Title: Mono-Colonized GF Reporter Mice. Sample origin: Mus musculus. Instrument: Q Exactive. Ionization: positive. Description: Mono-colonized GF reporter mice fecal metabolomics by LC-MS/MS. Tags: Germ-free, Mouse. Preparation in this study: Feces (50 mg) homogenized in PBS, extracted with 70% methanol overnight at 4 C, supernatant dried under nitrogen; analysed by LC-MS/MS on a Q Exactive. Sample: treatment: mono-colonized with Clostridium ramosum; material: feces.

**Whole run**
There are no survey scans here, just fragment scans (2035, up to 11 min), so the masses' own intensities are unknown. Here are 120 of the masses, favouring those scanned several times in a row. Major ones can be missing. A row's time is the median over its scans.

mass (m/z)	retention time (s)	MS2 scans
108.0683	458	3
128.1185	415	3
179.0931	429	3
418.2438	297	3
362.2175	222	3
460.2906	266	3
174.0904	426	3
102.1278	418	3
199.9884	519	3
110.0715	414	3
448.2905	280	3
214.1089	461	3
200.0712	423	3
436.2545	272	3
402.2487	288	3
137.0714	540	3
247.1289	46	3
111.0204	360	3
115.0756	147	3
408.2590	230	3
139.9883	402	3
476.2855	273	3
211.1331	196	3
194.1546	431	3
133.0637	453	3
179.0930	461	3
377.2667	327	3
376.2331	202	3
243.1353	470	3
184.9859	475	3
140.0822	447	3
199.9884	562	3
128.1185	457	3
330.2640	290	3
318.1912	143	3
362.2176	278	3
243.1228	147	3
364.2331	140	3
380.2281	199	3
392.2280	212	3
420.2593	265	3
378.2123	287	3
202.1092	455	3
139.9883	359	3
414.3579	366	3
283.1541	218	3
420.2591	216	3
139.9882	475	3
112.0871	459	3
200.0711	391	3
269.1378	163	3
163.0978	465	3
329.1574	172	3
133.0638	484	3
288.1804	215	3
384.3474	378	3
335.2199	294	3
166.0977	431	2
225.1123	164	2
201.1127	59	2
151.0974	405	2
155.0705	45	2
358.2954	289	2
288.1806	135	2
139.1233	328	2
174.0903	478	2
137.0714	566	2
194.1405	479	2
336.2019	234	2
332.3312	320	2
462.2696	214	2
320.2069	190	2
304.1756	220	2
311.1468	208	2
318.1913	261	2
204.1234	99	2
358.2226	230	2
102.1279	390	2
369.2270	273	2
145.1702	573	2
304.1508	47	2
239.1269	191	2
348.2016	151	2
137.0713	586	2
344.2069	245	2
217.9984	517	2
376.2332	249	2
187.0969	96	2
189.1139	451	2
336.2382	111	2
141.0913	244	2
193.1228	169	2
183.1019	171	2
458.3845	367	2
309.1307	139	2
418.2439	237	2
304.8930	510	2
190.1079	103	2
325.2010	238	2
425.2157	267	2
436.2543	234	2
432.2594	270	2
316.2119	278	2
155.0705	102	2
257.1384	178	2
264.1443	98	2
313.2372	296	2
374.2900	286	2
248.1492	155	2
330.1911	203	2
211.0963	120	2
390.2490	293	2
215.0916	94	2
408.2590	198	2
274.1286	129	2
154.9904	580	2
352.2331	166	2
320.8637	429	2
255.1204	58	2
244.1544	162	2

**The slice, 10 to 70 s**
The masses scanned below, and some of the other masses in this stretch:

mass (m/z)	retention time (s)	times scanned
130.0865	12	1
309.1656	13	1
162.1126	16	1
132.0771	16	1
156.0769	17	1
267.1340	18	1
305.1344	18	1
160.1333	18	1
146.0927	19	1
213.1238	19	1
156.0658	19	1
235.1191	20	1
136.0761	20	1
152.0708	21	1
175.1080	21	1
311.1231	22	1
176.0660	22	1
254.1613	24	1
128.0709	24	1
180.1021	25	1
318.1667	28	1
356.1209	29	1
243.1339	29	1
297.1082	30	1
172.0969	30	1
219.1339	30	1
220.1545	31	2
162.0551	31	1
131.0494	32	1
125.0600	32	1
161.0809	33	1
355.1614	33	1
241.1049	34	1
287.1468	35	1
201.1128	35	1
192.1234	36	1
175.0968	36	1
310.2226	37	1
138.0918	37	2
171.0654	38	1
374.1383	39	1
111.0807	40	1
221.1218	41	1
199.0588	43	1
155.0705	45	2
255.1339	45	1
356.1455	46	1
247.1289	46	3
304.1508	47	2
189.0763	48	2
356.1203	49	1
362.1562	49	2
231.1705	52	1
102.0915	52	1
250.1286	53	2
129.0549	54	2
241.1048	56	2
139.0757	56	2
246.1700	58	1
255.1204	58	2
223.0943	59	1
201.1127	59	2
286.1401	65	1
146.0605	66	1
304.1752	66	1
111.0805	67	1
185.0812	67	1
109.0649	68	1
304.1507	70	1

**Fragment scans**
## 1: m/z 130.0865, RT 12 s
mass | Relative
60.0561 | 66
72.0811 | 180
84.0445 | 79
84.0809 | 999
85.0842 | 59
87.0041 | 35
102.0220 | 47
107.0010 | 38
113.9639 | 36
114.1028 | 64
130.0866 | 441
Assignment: Likely formula C6H11NO2 ([M+H]+, ion C6H12NO2+). Class: Carboxylic acids and derivatives.
Assigned peaks:
72.0811 = C4H10N+ loss of C2H2O2
84.0445 = C4H6NO+ loss of C2H6O
84.0809 = C5H10N+ loss of CH2O2
130.0866 = C6H12NO2+ precursor
Ranked candidates for C6H11NO2 [M+H]+:
Pipecolic acid, O=C(O)C1CCCCN1: 0.31
something else: 0.69

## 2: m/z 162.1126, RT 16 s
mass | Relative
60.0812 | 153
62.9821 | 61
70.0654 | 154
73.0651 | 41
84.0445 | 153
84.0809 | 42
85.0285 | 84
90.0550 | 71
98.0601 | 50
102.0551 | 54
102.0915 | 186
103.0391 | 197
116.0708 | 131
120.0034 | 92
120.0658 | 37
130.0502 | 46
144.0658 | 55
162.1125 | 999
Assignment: Composition C7H16NO3+; not identified further.
Assigned peaks:
60.0812 = C3H10N+ loss of C4H6O3
70.0654 = C4H8N+ loss of C3H8O3
73.0651 = C4H9O+ loss of C3H7NO2
84.0445 = C4H6NO+
84.0809 = C5H10N+ loss of C2H6O3
85.0285 = C4H5O2+
90.0550 = C3H8NO2+ loss of C4H8O
98.0601 = C5H8NO+
102.0551 = C4H8NO2+ loss of C3H8O
102.0915 = C5H12NO+ loss of C2H4O2
103.0391 = C4H7O3+ loss of C3H9N
116.0708 = C5H10NO2+ loss of C2H6O
120.0658 = C4H10NO3+ loss of C3H6
162.1125 = C7H16NO3+ precursor

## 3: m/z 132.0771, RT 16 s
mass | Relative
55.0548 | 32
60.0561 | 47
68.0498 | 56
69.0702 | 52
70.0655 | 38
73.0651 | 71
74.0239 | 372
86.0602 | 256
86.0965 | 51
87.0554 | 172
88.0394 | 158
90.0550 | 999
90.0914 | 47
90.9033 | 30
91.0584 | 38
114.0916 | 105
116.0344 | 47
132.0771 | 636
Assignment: Level 3: C4H9N3O2 | [M+H]+ | Creatine or isomer | CN(CC(=O)O)C(=N)N. Belongs to Organic acids and derivatives > Carboxylic acids and derivatives.
Assigned peaks:
87.0554 = C3H7N2O+ loss of CH3NO
90.0550 = C3H8NO2+ loss of CH2N2
132.0771 = C4H10N3O2+ precursor

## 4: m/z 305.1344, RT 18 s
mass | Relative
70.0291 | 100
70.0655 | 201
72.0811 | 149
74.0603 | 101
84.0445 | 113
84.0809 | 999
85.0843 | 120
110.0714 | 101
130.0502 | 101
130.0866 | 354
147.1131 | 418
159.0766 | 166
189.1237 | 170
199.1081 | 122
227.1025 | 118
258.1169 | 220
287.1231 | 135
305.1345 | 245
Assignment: Likely formula C12H20N2O7 ([M+H]+, ion C12H21N2O7+).
Assigned peaks:
70.0291 = C3H4NO+
70.0655 = C4H8N+
72.0811 = C4H10N+
74.0603 = C3H8NO+
84.0445 = C4H6NO+
84.0809 = C5H10N+
130.0502 = C5H8NO3+ loss of C7H13NO4
130.0866 = C6H12NO2+ loss of C6H9NO5
147.1131 = C6H15N2O2+ loss of C6H6O5
159.0766 = C6H11N2O3+ loss of C6H10O4
189.1237 = C8H17N2O3+ loss of C4H4O4
199.1081 = C9H15N2O3+ loss of C3H6O4
227.1025 = C10H15N2O4+ loss of C2H6O3
305.1345 = C12H21N2O7+ precursor
Ranked candidates for C12H20N2O7 [M+H]+:
CC(=O)NC(CCCCNC(CC(=O)O)C(=O)O)C(=O)O: 0.12
something else: 0.88

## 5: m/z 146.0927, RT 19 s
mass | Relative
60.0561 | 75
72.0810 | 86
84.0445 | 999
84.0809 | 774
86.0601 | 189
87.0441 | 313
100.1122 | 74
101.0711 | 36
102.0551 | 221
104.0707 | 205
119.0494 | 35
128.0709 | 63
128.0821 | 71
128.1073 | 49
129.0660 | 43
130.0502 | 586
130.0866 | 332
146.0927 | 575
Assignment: Likely formula C5H11N3O2 ([M+H]+, ion C5H12N3O2+).
Assigned peaks:
72.0810 = C4H10N+ loss of CH2N2O2
84.0445 = C4H6NO+ loss of CH6N2O
86.0601 = C4H8NO+ loss of CH4N2O
87.0441 = C4H7O2+ loss of CH5N3
102.0551 = C4H8NO2+ loss of CH4N2
104.0707 = C4H10NO2+ loss of CH2N2
128.0821 = C5H10N3O+ loss of H2O
129.0660 = C5H9N2O2+ loss of NH3
146.0927 = C5H12N3O2+ precursor
Ranked candidates for C5H11N3O2 [M+H]+:
4-guanidinobutanoic acid, NC(N)=NCCCC(=O)O: 0.29
something else: 0.71

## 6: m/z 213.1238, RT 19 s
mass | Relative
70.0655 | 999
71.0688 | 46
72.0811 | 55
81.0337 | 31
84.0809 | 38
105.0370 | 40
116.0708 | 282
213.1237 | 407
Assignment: Composition C10H17N2O3+; not identified further. Class: Carboxylic acids and derivatives.
Assigned peaks:
70.0655 = C4H8N+ loss of C6H9NO3
72.0811 = C4H10N+ loss of C6H7NO3
116.0708 = C5H10NO2+ loss of C5H7NO
213.1237 = C10H17N2O3+ precursor

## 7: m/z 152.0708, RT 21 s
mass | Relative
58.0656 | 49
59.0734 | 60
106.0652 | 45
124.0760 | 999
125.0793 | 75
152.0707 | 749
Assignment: Composition C8H10NO2+; not identified further. Class: Pyridines and derivatives.
Assigned peaks:
106.0652 = C7H8N+ loss of CH2O2
124.0760 = C7H10NO+ loss of CO
152.0707 = C8H10NO2+ precursor

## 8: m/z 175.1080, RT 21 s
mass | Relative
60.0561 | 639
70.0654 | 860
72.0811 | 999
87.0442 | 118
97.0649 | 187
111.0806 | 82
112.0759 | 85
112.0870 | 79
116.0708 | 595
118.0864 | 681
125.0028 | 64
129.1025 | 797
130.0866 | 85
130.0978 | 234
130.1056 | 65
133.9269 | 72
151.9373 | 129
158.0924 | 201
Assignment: C7H14N2O3, [M+H]+: Gly-Val or an isomer (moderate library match). CC(C)C(NC(=O)CN)C(=O)O. Class: Organic acids and derivatives > Carboxylic acids and derivatives.
Assigned peaks:
70.0654 = C4H8N+ loss of C3H7NO3
72.0811 = C4H10N+ loss of C3H5NO3
87.0442 = C4H7O2+ loss of C3H8N2O
116.0708 = C5H10NO2+ loss of C2H5NO
118.0864 = C5H12NO2+ loss of C2H3NO
129.1025 = C6H13N2O+ loss of CH2O2
130.0866 = C6H12NO2+ loss of CH3NO

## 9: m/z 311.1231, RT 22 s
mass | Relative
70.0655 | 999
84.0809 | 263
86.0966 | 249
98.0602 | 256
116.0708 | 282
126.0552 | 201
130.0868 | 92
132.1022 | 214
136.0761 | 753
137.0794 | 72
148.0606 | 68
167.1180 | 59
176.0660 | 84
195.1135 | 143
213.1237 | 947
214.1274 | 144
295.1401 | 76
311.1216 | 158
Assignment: Likely formula C14H18N2O6 ([M+H]+, ion C14H19N2O6+).
Assigned peaks:
70.0655 = C4H8N+
84.0809 = C5H10N+
86.0966 = C5H12N+
98.0602 = C5H8NO+
116.0708 = C5H10NO2+ loss of C9H9NO4
126.0552 = C6H8NO2+ loss of C8H11NO4
130.0868 = C6H12NO2+ loss of C8H7NO4
132.1022 = C6H14NO2+ loss of C8H5NO4
136.0761 = C8H10NO+ loss of C6H9NO5
148.0606 = C5H10NO4+ loss of C9H9NO2
167.1180 = C9H15N2O+ loss of C5H4O5
195.1135 = C10H15N2O2+ loss of C4H4O4
213.1237 = C10H17N2O3+ loss of C4H2O3
311.1216 = C14H19N2O6+ precursor
Ranked candidates for C14H18N2O6 [M+H]+:
tyrosylglutamic acid, NC(Cc1ccc(O)cc1)C(=O)NC(CCC(=O)O)C(=O)O: 0.49
something else: 0.51

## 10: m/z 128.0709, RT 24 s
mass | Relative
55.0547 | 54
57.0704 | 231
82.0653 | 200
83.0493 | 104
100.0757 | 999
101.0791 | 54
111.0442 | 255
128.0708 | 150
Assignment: Composition C6H10NO2+; not identified further.
Assigned peaks:
55.0547 = C4H7+ loss of C2H3NO2
57.0704 = C4H9+ loss of C2HNO2
82.0653 = C5H8N+ loss of CH2O2
83.0493 = C5H7O+ loss of CH3NO
100.0757 = C5H10NO+ loss of CO
111.0442 = C6H7O2+ loss of NH3
128.0708 = C6H10NO2+ precursor

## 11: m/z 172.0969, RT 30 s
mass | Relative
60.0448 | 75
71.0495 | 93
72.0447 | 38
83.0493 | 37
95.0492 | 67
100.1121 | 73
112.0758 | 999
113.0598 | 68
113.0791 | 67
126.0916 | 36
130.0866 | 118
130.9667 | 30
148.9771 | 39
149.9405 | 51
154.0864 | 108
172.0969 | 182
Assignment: Level 3: related to the [M+H-2H2O]+ ion of pantothenic acid, CC(C)(CO)C(O)C(=O)NCCC(=O)O, with -C (-12.0000 Da). Ion formula C8H14NO3+. The scaffold is a hypothesis.
Assigned peaks:
83.0493 = C5H7O+ loss of C3H7NO2
95.0492 = C6H7O+ loss of C2H7NO2
112.0758 = C6H10NO+ loss of C2H4O2
113.0598 = C6H9O2+ loss of C2H5NO
130.0866 = C6H12NO2+ loss of C2H2O
154.0864 = C8H12NO2+ loss of H2O
172.0969 = C8H14NO3+ precursor

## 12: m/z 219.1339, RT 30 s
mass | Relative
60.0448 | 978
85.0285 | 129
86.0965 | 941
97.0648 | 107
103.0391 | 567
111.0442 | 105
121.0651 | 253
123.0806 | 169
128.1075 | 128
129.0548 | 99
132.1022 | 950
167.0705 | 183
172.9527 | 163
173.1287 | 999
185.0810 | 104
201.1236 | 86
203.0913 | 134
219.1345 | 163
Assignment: Likely formula C9H18N2O4 ([M+H]+, ion C9H19N2O4+). Class: Carboxylic acids and derivatives.
Assigned peaks:
60.0448 = C2H6NO+ loss of C7H13NO3
85.0285 = C4H5O2+ loss of C5H14N2O2
86.0965 = C5H12N+ loss of C4H7NO4
97.0648 = C6H9O+ loss of C3H10N2O3
103.0391 = C4H7O3+ loss of C5H12N2O
111.0442 = C6H7O2+
121.0651 = C8H9O+
128.1075 = C7H14NO+ loss of C2H5NO3
129.0548 = C6H9O3+ loss of C3H10N2O
132.1022 = C6H14NO2+ loss of C3H5NO2
173.1287 = C8H17N2O2+ loss of CH2O2
201.1236 = C9H17N2O3+ loss of H2O
219.1345 = C9H19N2O4+ precursor
Ranked candidates for C9H18N2O4 [M+H]+:
Ser-Ile, CCC(C)C(NC(=O)C(N)CO)C(=O)O: 0.06
Serylleucine, CC(C)CC(NC(=O)C(N)CO)C(=O)O: 0.05
something else: 0.89

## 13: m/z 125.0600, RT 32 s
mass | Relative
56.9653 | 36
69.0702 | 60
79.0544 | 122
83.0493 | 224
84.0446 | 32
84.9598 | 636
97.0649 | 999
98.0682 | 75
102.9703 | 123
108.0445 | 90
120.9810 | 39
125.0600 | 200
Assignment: Composition C7H9O2+; not identified further.
Assigned peaks:
69.0702 = C5H9+ loss of C2O2
79.0544 = C6H7+ loss of CH2O2
83.0493 = C5H7O+ loss of C2H2O
97.0649 = C6H9O+ loss of CO
125.0600 = C7H9O2+ precursor

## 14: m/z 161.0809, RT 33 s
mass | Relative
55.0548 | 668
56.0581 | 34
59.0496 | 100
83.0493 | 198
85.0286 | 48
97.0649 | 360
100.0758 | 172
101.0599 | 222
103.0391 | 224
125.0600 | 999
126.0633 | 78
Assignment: Likely formula C7H12O4 ([M+H]+, ion C7H13O4+).
Assigned peaks:
55.0548 = C4H7+ loss of C3H6O4
59.0496 = C3H7O+ loss of C4H6O3
83.0493 = C5H7O+ loss of C2H6O3
85.0286 = C4H5O2+ loss of C3H8O2
97.0649 = C6H9O+ loss of CH2O2 + H2O
101.0599 = C5H9O2+ loss of C2H4O2
103.0391 = C4H7O3+ loss of C3H6O
125.0600 = C7H9O2+ loss of 2 H2O

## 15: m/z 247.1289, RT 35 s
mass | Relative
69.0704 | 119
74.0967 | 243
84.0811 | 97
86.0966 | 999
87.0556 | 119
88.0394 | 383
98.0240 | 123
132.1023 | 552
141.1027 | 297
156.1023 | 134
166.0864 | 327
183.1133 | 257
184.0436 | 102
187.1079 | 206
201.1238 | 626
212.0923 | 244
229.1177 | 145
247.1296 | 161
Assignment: [M+H]+ of C10H18N2O5. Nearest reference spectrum aspartylleucine, N(C(=O)C(N)CC(=O)O)C(CC(C)C)C(=O)O; the fit is partial, so an isomer is as likely. Compound class: Organic acids and derivatives / Carboxylic acids and derivatives.
Assigned peaks:
69.0704 = C5H9+ loss of C5H10N2O5
84.0811 = C5H10N+ loss of C5H9NO5
86.0966 = C5H12N+ loss of C5H7NO5
87.0556 = C3H7N2O+ loss of C7H12O4
88.0394 = C3H6NO2+ loss of C7H13NO3
98.0240 = C4H4NO2+ loss of C6H15NO3
132.1023 = C6H14NO2+ loss of C4H5NO3
141.1027 = C7H13N2O+ loss of C3H6O4
156.1023 = C8H14NO2+ loss of C2H5NO3
166.0864 = C9H12NO2+
183.1133 = C9H15N2O2+ loss of CH2O2 + H2O
187.1079 = C8H15N2O3+ loss of C2H4O2
201.1238 = C9H17N2O3+ loss of CH2O2
212.0923 = C10H14NO4+ loss of H2O + NH3
229.1177 = C10H17N2O4+ loss of H2O
247.1296 = C10H19N2O5+ precursor

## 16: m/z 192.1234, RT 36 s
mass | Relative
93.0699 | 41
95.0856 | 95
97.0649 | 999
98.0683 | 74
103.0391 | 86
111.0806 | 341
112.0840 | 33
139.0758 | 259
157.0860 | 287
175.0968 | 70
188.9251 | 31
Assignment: Likely formula C8H14O4 ([M+NH4]+, ion C8H18NO4+).
Assigned peaks:
93.0699 = C7H9+
95.0856 = C7H11+
97.0649 = C6H9O+
103.0391 = C4H7O3+ loss of C4H11NO
111.0806 = C7H11O+
139.0758 = C8H11O2+ loss of 2 H2O + NH3
157.0860 = C8H13O3+ loss of H2O + NH3
175.0968 = C8H15O4+ loss of NH3

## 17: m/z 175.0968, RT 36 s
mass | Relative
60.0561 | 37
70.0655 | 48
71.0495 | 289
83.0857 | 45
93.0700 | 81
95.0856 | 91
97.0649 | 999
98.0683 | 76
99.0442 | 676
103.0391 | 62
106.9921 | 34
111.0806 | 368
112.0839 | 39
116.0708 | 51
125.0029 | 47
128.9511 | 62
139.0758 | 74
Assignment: Appears at about the same time as scan 16, and together they fit one molecule, C8H14O4, as [M+NH4]+ there and [M+H]+ here. That would make the ion C8H15O4+.
Assigned peaks:
71.0495 = C4H7O+ loss of C4H8O3
83.0857 = C6H11+ loss of C2H4O4
93.0700 = C7H9+
95.0856 = C7H11+ loss of CH4O4
97.0649 = C6H9O+ loss of C2H6O3
99.0442 = C5H7O2+ loss of C3H8O2
103.0391 = C4H7O3+ loss of C4H8O
111.0806 = C7H11O+ loss of CH2O2 + H2O
139.0758 = C8H11O2+ loss of 2 H2O

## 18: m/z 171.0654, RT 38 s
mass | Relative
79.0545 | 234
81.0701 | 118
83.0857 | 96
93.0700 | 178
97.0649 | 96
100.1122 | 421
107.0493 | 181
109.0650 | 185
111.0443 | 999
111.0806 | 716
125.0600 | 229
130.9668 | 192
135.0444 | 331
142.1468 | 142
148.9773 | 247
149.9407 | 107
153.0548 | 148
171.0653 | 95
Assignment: Composition C8H11O4+; not identified further.
Assigned peaks:
79.0545 = C6H7+ loss of C2H4O4
81.0701 = C6H9+ loss of C2H2O4
83.0857 = C6H11+ loss of C2O4
93.0700 = C7H9+ loss of CH2O4
97.0649 = C6H9O+ loss of C2H2O3
107.0493 = C7H7O+ loss of CH2O2 + H2O
109.0650 = C7H9O+ loss of CH2O3
111.0443 = C6H7O2+ loss of C2H4O2
125.0600 = C7H9O2+ loss of CH2O2
135.0444 = C8H7O2+ loss of 2 H2O
153.0548 = C8H9O3+ loss of H2O
171.0653 = C8H11O4+ precursor

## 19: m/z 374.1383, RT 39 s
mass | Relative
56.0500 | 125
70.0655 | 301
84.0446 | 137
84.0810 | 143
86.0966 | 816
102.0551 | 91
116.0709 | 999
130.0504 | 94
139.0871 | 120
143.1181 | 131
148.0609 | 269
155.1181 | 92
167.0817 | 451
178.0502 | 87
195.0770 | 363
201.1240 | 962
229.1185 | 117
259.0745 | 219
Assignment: Likely formula C15H23N3O6S ([M+H]+, ion C15H24N3O6S+).
Assigned peaks:
56.0500 = C3H6N+
70.0655 = C4H8N+
84.0446 = C4H6NO+
84.0810 = C5H10N+
86.0966 = C5H12N+
102.0551 = C4H8NO2+
116.0709 = C5H10NO2+
130.0504 = C5H8NO3+
139.0871 = C7H11N2O+
143.1181 = C7H15N2O+
148.0609 = C5H10NO4+
155.1181 = C8H15N2O+
167.0817 = C8H11N2O2+
178.0502 = C9H8NO3+ loss of C6H16N2O3S
195.0770 = C9H11N2O3+ loss of C6H13NO3S
201.1240 = C9H17N2O3+ loss of C6H7NO3S
229.1185 = C10H17N2O4+ loss of C5H7NO2S
259.0745 = C10H15N2O4S+ loss of C5H9NO2
Ranked candidates for C15H23N3O6S [M+H]+:
CS(=O)CCC(NC(=O)C1CCC(=O)N1)C(=O)N1CCCC1C(=O)O (in silico): 0.10
something else: 0.90

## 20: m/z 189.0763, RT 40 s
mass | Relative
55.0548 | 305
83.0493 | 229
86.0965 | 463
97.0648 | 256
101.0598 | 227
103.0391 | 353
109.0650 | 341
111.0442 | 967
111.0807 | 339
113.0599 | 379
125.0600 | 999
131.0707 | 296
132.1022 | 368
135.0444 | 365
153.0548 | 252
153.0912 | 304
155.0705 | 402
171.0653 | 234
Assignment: Neutral losses: H2O to 171.0653, 2 H2O to 153.0548, 3 H2O to 135.0444, CH2O2 + H2O to 125.0600. Small ions: 171.0653 C8H11O4+, 155.0705 C8H11O3+, 131.0707 C6H11O3+, 125.0600 C7H9O2+, 113.0599 C6H9O2+, 111.0807 C7H11O+, 111.0442 C6H7O2+, 109.0650 C7H9O+, 103.0391 C4H7O3+, 101.0598 C5H9O2+, 97.0648 C6H9O+, 83.0493 C5H7O+, 55.0548 C4H7+.

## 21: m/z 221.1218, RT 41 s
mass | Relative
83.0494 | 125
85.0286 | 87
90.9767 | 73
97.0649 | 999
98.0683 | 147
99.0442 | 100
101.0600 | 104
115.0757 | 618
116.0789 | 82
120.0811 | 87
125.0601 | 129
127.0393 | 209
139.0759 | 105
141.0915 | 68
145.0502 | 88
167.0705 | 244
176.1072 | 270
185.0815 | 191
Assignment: Tentative composition C9H18NO5+. What was isolated is the M+1 isotope of that ion.

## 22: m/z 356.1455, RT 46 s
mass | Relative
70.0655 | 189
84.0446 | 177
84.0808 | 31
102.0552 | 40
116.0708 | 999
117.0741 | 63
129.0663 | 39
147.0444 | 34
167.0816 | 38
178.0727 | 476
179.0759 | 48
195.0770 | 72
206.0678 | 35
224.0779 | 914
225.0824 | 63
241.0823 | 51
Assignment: Small ions: 116.0708 C5H10NO2+, 84.0446 C4H6NO+, 70.0655 C4H8N+. Commonly read as 84.0446 (glutamate or glutamine fragment), 70.0655 (proline immonium), though other structures fit.

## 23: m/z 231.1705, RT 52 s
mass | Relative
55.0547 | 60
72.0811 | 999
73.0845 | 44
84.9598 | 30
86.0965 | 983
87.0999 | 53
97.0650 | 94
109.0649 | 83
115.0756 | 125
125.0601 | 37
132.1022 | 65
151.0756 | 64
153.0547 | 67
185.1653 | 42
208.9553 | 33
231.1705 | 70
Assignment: C11H22N2O3, [M+H]+: ValylIsoleucine or an isomer (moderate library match). CCC(C)C(NC(=O)C(N)C(C)C)C(=O)O.
Assigned peaks:
55.0547 = C4H7+ loss of C7H16N2O3
72.0811 = C4H10N+ loss of C7H13NO3
86.0965 = C5H12N+ loss of C6H11NO3
132.1022 = C6H14NO2+ loss of C5H9NO
185.1653 = C10H21N2O+ loss of CH2O2
231.1705 = C11H23N2O3+ precursor

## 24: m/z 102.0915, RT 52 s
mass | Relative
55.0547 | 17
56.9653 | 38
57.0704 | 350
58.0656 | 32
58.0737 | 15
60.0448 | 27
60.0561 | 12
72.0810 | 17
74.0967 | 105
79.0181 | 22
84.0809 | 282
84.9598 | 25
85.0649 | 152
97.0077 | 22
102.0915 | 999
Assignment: Composition C5H12NO+; not identified further.
Assigned peaks:
55.0547 = C4H7+ loss of CH5NO
57.0704 = C4H9+ loss of CH3NO
58.0656 = C3H8N+ loss of C2H4O
60.0448 = C2H6NO+ loss of C3H6
72.0810 = C4H10N+ loss of CH2O
74.0967 = C4H12N+ loss of CO
84.0809 = C5H10N+ loss of H2O
85.0649 = C5H9O+ loss of NH3
102.0915 = C5H12NO+ precursor

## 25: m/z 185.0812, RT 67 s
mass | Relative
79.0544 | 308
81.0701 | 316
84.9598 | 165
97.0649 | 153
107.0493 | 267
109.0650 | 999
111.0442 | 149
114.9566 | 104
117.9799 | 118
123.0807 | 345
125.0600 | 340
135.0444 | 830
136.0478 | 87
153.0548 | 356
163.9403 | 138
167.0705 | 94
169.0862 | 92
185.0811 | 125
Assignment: Composition C9H13O4+; not identified further.
Assigned peaks:
79.0544 = C6H7+ loss of C3H6O4
81.0701 = C6H9+ loss of C3H4O4
97.0649 = C6H9O+ loss of C3H4O3
107.0493 = C7H7O+ loss of C2H6O3
109.0650 = C7H9O+ loss of C2H4O3
111.0442 = C6H7O2+ loss of C3H6O2
125.0600 = C7H9O2+ loss of C2H4O2
135.0444 = C8H7O2+
153.0548 = C8H9O3+ loss of CH4O
167.0705 = C9H11O3+ loss of H2O
185.0811 = C9H13O4+ precursor

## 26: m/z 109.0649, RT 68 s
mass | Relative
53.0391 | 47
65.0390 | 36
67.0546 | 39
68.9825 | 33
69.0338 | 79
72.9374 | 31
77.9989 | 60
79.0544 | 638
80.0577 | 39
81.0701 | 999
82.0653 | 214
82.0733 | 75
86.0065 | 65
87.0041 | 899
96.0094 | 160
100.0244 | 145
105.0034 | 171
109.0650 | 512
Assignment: Composition C7H9O+; not identified further. Another ion of the same compound would help confirm this.
Assigned peaks:
53.0391 = C4H5+ loss of C3H4O
69.0338 = C4H5O+ loss of C3H4
79.0544 = C6H7+ loss of CH2O
81.0701 = C6H9+ loss of CO
109.0650 = C7H9O+ precursor

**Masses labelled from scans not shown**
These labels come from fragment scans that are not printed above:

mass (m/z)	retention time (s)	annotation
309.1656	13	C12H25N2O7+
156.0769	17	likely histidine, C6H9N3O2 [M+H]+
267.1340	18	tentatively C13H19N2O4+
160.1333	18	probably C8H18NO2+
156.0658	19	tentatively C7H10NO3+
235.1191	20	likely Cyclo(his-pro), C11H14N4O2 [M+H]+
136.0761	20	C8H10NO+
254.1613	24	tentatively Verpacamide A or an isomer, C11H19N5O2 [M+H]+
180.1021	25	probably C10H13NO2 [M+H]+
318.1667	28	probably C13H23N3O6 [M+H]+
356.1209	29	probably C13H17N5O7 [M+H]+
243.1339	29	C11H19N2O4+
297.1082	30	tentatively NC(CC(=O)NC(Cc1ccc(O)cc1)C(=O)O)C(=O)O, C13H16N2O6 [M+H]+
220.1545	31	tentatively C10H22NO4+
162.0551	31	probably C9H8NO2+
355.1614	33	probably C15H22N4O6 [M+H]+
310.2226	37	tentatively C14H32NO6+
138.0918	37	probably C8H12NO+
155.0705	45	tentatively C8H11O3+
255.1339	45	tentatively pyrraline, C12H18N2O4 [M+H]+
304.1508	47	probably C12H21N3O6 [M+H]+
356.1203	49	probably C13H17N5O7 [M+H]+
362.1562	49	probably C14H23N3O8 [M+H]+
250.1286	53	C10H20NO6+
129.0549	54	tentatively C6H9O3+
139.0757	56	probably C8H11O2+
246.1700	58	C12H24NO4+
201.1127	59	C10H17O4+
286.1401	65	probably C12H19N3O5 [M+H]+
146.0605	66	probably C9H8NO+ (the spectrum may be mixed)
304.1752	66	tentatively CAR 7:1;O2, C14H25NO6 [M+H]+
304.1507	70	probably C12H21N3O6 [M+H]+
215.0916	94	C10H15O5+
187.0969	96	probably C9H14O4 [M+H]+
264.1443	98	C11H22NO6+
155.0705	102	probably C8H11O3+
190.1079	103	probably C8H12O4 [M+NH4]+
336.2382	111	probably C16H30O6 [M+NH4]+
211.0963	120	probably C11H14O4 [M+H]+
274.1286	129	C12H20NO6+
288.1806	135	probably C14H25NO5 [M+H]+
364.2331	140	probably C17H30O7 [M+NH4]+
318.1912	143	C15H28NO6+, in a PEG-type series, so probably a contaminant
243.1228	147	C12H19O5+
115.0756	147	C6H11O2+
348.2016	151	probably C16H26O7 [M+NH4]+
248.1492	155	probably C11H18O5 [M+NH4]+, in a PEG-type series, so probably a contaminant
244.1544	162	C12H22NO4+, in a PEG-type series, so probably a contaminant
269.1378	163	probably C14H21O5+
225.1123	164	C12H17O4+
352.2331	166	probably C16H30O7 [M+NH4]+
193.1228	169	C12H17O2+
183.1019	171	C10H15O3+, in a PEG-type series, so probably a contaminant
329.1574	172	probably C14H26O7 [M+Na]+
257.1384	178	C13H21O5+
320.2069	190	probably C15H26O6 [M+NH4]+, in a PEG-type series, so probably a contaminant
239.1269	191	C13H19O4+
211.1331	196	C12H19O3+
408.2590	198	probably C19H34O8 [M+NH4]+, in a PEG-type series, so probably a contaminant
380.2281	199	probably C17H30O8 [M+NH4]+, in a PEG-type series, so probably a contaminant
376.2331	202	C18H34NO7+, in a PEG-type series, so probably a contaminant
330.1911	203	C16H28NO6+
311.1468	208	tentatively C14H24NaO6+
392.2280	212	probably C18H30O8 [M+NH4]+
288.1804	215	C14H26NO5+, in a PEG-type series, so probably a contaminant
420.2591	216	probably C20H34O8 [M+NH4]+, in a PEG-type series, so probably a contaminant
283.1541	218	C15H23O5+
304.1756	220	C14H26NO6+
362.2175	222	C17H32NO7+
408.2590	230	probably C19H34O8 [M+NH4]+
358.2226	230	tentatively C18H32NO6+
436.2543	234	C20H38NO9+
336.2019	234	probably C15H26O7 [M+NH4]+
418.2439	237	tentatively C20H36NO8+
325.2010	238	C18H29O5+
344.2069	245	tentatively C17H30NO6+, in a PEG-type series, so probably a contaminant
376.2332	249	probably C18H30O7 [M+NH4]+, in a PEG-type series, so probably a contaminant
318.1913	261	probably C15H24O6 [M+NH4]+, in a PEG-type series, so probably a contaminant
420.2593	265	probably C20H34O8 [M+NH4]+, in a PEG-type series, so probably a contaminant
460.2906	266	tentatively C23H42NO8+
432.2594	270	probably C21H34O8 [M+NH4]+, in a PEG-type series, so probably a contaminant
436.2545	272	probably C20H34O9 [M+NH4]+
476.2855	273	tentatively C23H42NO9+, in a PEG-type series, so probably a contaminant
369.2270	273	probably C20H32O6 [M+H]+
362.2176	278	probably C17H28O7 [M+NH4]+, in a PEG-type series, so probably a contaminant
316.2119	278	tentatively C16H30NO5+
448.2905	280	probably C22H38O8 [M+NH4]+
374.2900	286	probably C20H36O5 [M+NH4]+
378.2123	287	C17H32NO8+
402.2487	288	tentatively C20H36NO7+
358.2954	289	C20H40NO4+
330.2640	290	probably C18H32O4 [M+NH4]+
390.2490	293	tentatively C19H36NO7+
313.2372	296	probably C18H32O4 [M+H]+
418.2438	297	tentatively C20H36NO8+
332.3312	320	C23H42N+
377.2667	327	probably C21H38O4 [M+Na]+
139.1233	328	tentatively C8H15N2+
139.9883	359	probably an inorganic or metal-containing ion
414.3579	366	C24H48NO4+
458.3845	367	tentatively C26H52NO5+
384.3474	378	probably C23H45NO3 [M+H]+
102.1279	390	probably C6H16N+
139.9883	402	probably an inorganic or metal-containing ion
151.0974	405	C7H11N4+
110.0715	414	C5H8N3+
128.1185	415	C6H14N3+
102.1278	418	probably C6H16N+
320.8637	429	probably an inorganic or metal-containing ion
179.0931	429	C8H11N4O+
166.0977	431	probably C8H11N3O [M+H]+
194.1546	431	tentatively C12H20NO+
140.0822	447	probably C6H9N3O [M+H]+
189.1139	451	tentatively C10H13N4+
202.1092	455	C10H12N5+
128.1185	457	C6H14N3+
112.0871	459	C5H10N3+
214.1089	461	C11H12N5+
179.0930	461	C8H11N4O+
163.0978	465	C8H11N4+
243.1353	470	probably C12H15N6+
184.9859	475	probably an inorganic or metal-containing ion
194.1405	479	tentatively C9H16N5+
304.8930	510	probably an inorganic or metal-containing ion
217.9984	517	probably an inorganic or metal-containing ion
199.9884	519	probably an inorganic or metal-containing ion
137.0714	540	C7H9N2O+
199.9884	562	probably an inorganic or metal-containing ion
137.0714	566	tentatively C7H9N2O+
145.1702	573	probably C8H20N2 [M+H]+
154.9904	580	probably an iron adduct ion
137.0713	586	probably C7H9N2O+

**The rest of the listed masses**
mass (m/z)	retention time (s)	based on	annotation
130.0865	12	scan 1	probably C6H11NO2 [M+H]+
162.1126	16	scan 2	C7H16NO3+
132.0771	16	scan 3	tentatively Creatine or an isomer, C4H9N3O2 [M+H]+
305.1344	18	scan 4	probably C12H20N2O7 [M+H]+
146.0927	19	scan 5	probably C5H11N3O2 [M+H]+
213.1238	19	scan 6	C10H17N2O3+
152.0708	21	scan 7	C8H10NO2+
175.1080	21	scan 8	tentatively Gly-Val or an isomer, C7H14N2O3 [M+H]+
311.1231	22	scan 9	probably C14H18N2O6 [M+H]+
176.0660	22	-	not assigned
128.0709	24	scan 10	C6H10NO2+
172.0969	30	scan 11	C8H14NO3+
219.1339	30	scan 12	probably C9H18N2O4 [M+H]+
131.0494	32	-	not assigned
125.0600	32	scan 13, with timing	probably [M+H-2H2O]+ of the molecule that gives 161.0809 (C7H12O4)
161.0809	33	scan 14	probably C7H12O4 [M+H]+
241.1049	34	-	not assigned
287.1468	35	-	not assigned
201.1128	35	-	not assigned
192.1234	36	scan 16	probably C8H14O4 [M+NH4]+
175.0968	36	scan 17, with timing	probably [M+H]+ of the molecule that gives 192.1234 (C8H14O4)
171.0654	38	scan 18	C8H11O4+
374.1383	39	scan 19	probably C15H23N3O6S [M+H]+
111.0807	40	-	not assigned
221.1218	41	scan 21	perhaps an isotope peak of C9H18NO5+
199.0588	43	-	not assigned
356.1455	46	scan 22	not assigned
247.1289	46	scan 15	tentatively aspartylleucine or an isomer, C10H18N2O5 [M+H]+
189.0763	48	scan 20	not assigned
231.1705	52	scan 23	tentatively ValylIsoleucine or an isomer, C11H22N2O3 [M+H]+
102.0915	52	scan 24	C5H12NO+
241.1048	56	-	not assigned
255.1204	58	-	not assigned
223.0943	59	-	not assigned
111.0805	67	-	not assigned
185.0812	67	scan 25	C9H13O4+
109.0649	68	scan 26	probably C7H9O+
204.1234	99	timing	probably [M+NH4]+ of the molecule that gives 187.0969 (C9H14O4)
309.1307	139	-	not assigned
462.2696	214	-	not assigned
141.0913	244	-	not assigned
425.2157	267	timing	probably [M+Na]+ of the molecule that gives 420.2593 (C20H34O8), in a PEG-type series, so probably a contaminant
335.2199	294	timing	probably [M+Na]+ of the molecule that gives 313.2372 (C18H32O4)
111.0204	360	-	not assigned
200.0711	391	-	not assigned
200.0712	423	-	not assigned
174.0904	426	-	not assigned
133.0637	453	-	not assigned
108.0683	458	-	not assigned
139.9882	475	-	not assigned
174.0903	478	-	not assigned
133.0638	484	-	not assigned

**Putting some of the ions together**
- At 33 s, 2 masses probably come from one molecule, C7H12O4: 161.0809 [M+H]+ and 125.0600 [M+H-2H2O]+.
- At 36 s, 2 masses probably come from one molecule, C8H14O4: 192.1234 [M+NH4]+ and 175.0968 [M+H]+.
- At 96 s, 2 masses probably come from one molecule, C9H14O4: 187.0969 [M+H]+ and 204.1234 [M+NH4]+.
- At 265 s, 2 masses probably come from one molecule, C20H34O8, in a PEG-type series, so probably a contaminant: 420.2593 [M+NH4]+ and 425.2157 [M+Na]+.
- At 296 s, 2 masses probably come from one molecule, C18H32O4: 313.2372 [M+H]+ and 335.2199 [M+Na]+.